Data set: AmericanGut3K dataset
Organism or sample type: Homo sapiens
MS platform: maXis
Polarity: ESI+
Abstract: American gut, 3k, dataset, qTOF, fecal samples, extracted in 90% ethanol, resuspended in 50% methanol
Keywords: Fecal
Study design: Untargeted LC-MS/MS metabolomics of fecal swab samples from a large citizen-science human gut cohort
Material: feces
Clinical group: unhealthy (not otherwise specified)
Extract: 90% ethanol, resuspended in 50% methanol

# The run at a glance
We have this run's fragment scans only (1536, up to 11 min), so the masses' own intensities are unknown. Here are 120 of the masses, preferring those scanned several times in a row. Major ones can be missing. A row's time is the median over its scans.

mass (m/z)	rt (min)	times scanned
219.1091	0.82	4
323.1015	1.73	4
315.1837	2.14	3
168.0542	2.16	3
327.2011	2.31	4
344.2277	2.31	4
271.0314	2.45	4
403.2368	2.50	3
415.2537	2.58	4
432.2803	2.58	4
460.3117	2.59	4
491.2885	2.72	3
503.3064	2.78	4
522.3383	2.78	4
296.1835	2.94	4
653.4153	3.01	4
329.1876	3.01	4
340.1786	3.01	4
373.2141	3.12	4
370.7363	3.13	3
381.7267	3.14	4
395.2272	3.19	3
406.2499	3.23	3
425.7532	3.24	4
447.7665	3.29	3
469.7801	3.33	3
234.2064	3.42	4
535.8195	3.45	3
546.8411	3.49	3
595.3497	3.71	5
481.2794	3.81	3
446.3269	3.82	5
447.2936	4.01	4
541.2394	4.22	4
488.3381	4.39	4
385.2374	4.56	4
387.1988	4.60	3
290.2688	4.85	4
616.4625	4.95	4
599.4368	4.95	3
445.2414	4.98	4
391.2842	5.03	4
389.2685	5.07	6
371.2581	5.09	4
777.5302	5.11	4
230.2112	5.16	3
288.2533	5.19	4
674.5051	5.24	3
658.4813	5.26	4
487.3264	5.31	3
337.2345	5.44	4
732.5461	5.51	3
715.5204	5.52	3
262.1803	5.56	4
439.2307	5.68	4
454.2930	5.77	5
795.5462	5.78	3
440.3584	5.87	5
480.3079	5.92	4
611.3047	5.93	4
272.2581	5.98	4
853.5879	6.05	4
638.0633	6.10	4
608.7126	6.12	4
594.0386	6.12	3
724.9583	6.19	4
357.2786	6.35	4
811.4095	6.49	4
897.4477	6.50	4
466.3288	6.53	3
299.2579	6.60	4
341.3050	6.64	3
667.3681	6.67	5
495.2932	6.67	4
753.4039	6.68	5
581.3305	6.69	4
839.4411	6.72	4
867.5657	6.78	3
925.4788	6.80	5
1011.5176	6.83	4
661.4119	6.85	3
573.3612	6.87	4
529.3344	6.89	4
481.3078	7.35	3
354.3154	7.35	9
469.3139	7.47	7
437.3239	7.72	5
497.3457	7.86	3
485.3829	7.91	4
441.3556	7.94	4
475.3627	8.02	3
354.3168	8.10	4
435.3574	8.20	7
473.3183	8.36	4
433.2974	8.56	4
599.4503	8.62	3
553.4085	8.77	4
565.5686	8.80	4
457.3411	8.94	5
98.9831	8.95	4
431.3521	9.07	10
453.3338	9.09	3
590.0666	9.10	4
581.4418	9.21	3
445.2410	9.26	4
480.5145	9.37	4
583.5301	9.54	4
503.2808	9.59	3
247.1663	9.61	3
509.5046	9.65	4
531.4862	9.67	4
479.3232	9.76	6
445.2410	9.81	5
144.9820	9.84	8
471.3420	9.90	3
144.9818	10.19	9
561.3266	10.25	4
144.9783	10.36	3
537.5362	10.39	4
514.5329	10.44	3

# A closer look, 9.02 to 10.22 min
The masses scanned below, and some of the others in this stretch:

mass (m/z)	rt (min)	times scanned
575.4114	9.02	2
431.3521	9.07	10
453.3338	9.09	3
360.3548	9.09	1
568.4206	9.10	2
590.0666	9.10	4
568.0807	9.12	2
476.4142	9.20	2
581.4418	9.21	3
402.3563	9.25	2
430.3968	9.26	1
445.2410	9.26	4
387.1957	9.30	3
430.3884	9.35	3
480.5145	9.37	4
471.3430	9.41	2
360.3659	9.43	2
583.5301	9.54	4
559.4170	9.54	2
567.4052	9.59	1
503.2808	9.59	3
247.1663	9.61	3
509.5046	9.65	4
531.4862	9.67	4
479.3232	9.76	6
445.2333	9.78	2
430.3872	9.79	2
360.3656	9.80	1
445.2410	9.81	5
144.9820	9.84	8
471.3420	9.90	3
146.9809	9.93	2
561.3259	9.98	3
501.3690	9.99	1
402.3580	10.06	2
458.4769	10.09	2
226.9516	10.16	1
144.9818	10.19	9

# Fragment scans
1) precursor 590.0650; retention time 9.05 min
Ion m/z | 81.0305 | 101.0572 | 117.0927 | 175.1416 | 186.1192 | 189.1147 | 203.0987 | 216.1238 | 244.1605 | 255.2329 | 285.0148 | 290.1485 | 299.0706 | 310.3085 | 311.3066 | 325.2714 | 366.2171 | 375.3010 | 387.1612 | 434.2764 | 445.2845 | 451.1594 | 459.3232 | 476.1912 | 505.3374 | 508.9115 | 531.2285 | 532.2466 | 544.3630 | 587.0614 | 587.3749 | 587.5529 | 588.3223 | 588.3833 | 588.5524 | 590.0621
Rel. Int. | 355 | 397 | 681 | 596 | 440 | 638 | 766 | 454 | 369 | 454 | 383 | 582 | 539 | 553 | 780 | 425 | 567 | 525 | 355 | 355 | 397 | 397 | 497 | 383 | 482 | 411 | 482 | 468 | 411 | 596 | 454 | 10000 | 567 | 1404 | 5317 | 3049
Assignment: Reads as inorganic or metal-containing ion. A better scan would help confirm this. Estimated probability 0.78.

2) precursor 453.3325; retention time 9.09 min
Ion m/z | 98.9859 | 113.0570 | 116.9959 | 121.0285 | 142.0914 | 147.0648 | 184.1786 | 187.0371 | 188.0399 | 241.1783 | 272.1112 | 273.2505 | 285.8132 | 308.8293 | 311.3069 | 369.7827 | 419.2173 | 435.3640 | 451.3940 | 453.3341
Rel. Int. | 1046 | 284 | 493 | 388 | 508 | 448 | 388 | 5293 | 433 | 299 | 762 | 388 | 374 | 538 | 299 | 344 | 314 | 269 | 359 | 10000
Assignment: Tentative composition C23H50O6P+. A better scan would help confirm this. Estimated probability 0.79.
Possible structures for C23H49O6P [M+H]+ (probability):
  2,3-dihydroxypropyl icosyl hydrogen phosphate, CCCCCCCCCCCCCCCCCCCCOP(=O)(O)OCC(O)CO, p=0.08
  CC(C)(CCCCCO)CCCCOCCCCC(C)(C)CCCCOP(=O)(O)O, p=0.03
  not listed, p=0.89
Fragment ions:
  121.0285 = C7H5O2+
  187.0371 = C4H12O6P+
  241.1783 = C14H25O3+
  453.3341 = C23H50O6P+ precursor

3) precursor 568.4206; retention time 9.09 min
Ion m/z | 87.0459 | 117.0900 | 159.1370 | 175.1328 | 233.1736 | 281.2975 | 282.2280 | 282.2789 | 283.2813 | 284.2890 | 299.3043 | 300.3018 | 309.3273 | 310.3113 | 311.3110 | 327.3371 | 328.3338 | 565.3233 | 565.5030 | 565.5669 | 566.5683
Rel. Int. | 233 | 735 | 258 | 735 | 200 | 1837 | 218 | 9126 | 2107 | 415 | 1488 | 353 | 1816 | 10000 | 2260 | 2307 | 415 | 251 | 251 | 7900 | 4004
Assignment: Tentative composition C32H58NO7+. A better scan would help confirm this.

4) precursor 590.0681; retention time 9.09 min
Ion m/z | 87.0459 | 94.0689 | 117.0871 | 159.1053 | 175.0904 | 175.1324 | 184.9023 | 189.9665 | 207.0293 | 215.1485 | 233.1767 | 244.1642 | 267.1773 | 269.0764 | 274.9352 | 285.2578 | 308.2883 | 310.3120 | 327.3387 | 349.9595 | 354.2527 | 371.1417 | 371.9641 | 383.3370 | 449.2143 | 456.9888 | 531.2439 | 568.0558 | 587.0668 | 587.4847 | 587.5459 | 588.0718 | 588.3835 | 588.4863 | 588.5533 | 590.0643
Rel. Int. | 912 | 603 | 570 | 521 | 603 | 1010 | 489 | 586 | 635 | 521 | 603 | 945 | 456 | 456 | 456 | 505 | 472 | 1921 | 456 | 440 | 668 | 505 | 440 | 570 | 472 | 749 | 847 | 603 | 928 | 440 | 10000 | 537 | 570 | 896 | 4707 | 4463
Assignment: Reads as inorganic or metal-containing ion. A better scan would help confirm this. Estimated probability 0.78.

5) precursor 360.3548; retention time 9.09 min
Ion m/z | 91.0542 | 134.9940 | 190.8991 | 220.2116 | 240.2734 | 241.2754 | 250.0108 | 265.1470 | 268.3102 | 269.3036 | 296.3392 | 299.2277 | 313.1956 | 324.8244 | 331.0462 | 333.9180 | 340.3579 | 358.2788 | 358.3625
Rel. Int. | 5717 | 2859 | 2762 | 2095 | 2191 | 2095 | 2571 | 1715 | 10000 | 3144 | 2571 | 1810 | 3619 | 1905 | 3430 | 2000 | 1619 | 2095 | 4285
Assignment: Losses from the precursor: CH2O2 + H2O to 296.3392. Low-mass fragments fit 91.0542 C7H7+. Commonly read as 91.0542 (benzyl or tropylium), though other structures fit. No formula scored well. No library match.

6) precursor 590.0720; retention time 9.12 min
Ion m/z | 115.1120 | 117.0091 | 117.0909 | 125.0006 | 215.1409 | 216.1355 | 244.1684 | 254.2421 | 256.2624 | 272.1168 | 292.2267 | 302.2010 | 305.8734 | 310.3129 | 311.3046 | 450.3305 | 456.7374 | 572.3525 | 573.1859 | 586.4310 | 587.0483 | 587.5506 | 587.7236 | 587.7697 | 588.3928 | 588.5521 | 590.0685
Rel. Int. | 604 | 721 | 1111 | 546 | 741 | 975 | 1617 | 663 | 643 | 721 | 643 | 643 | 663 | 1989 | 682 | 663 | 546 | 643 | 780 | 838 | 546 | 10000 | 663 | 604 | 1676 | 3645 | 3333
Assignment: Reads as inorganic or metal-containing ion. A better scan would help confirm this. Estimated probability 0.68.

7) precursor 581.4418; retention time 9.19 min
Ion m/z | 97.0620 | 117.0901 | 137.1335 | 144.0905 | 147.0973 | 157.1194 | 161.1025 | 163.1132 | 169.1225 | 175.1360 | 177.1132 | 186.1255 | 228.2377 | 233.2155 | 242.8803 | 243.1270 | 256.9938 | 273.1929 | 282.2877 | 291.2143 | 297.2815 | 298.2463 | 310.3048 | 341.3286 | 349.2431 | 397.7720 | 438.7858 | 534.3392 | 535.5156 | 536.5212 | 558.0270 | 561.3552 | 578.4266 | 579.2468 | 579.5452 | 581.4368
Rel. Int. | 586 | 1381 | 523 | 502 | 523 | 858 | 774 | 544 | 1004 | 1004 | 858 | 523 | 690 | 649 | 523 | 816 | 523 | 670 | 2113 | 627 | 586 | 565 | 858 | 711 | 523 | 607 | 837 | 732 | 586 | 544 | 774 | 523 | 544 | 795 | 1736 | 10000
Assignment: Tentative composition C32H62NaO7+. A better scan would help confirm this.

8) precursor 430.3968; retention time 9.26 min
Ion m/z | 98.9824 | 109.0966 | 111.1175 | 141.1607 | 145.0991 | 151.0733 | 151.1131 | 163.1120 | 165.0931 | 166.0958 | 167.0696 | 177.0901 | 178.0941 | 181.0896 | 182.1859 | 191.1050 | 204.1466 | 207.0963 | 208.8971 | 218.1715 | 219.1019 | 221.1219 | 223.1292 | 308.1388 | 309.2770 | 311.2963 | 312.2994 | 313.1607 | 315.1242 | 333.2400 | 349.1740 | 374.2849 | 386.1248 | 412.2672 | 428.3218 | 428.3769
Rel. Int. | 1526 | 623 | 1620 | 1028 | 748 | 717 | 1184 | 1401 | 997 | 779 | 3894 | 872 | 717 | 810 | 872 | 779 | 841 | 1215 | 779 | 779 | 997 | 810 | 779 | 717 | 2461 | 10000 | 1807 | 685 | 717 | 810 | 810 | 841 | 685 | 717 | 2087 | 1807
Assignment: Low-mass fragments fit 163.1120 C11H15O+, 111.1175 C8H15+. No formula scored well. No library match.

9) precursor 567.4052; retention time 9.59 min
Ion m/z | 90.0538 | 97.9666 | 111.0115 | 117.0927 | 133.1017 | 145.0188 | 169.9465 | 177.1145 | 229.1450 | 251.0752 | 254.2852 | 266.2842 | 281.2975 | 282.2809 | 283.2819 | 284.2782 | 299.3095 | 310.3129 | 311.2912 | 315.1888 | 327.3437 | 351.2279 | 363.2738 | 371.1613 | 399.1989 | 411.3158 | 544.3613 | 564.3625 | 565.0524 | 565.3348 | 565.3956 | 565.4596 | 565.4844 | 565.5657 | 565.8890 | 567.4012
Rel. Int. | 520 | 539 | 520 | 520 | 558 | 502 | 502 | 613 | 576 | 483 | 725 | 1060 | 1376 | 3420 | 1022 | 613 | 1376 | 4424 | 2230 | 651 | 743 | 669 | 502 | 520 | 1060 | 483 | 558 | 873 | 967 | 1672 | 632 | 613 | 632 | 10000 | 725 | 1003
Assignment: Low-mass fragments fit 133.1017 C10H13+, 90.0538 C3H8NO2+. No formula scored well. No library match.

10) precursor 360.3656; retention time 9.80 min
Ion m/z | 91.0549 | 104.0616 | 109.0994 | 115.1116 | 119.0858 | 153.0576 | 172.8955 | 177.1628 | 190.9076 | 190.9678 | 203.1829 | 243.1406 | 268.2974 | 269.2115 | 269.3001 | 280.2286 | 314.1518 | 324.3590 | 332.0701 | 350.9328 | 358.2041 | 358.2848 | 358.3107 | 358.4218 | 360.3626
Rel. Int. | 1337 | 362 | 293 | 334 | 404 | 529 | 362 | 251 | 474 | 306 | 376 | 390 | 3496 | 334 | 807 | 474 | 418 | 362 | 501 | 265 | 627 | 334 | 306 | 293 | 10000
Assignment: Low-mass fragments fit 119.0858 C9H11+, 91.0549 C7H7+. Commonly read as 91.0549 (benzyl or tropylium), though other structures fit. No formula scored well. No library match.

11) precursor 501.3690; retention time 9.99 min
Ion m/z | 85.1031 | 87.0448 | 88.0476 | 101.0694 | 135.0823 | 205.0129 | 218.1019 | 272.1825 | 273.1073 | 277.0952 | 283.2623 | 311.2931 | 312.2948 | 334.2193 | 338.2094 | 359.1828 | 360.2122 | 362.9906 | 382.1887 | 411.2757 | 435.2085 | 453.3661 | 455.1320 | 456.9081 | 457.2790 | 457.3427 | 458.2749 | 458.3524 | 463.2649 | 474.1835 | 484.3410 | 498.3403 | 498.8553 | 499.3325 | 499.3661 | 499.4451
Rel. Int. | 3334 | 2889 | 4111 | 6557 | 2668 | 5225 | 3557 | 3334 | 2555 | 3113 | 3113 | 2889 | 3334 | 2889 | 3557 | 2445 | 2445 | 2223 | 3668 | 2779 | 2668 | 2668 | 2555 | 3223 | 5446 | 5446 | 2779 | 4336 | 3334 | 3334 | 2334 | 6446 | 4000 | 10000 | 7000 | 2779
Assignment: Losses from the precursor: NH3 to 484.3410, CH4S to 453.3661. Low-mass fragments fit 87.0448 C4H7O2+. No formula scored well. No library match.

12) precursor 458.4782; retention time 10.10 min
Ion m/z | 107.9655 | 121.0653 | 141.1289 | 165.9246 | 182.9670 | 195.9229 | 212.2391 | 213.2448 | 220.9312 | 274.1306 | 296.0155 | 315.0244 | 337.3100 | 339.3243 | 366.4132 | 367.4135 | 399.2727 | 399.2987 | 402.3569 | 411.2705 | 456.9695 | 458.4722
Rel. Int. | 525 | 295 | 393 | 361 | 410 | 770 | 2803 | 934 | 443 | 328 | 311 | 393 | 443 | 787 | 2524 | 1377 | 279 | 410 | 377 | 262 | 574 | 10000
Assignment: Losses from the precursor: C3H9NO2 to 367.4135. Low-mass fragments fit 121.0653 C8H9O+. No formula scored well. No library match.

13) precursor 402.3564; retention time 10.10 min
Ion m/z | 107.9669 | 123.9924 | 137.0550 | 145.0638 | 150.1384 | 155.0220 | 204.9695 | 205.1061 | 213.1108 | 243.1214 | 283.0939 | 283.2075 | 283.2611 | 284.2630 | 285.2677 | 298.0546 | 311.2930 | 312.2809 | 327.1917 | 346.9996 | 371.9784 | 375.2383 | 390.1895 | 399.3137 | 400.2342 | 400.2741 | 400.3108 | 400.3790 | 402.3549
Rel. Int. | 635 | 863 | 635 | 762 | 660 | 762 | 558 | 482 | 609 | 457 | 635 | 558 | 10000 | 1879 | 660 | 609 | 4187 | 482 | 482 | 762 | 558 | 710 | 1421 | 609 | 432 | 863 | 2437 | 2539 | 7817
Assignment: Losses from the precursor: C3H9NO2 to 311.2930. Tentative formulas, best first: C23H48NO4+ 0.25. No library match.

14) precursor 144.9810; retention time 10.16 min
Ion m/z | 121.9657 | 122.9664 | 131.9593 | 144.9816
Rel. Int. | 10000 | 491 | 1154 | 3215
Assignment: Reads as inorganic or metal-containing ion. Estimated probability 0.80.

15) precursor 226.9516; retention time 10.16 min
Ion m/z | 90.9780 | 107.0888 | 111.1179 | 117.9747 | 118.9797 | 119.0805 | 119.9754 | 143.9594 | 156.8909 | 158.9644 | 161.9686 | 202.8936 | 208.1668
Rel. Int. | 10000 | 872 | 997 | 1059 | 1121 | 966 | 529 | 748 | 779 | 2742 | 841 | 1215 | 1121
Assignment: Reads as salt cluster ion. A better scan would help confirm this. Estimated probability 0.95.

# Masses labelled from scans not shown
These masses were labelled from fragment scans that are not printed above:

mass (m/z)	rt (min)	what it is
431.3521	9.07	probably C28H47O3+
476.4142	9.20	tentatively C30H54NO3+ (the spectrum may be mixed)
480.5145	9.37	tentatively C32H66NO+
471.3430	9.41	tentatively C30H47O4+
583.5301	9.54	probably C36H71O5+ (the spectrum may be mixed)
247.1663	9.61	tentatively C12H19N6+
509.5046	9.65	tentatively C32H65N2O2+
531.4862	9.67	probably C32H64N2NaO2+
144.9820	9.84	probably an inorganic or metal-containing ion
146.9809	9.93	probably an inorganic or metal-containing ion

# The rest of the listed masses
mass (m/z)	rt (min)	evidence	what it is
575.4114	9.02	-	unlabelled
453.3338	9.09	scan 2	tentatively C23H50O6P+
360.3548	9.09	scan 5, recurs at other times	unlabelled (perhaps background, or a peak's tail)
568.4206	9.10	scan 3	tentatively C32H58NO7+
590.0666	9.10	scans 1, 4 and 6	probably an inorganic or metal-containing ion
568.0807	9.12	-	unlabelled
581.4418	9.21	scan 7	tentatively C32H62NaO7+
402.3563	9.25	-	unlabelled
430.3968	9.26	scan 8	unlabelled
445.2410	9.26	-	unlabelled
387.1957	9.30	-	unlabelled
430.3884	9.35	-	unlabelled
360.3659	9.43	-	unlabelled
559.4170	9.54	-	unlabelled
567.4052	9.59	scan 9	unlabelled
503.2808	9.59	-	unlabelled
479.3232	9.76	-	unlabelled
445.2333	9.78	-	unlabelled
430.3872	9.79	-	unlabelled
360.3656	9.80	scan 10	unlabelled
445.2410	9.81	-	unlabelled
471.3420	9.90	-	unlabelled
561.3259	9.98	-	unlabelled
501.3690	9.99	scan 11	unlabelled
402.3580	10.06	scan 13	unlabelled
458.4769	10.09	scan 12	unlabelled
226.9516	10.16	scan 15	probably a salt cluster ion
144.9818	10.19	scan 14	probably an inorganic or metal-containing ion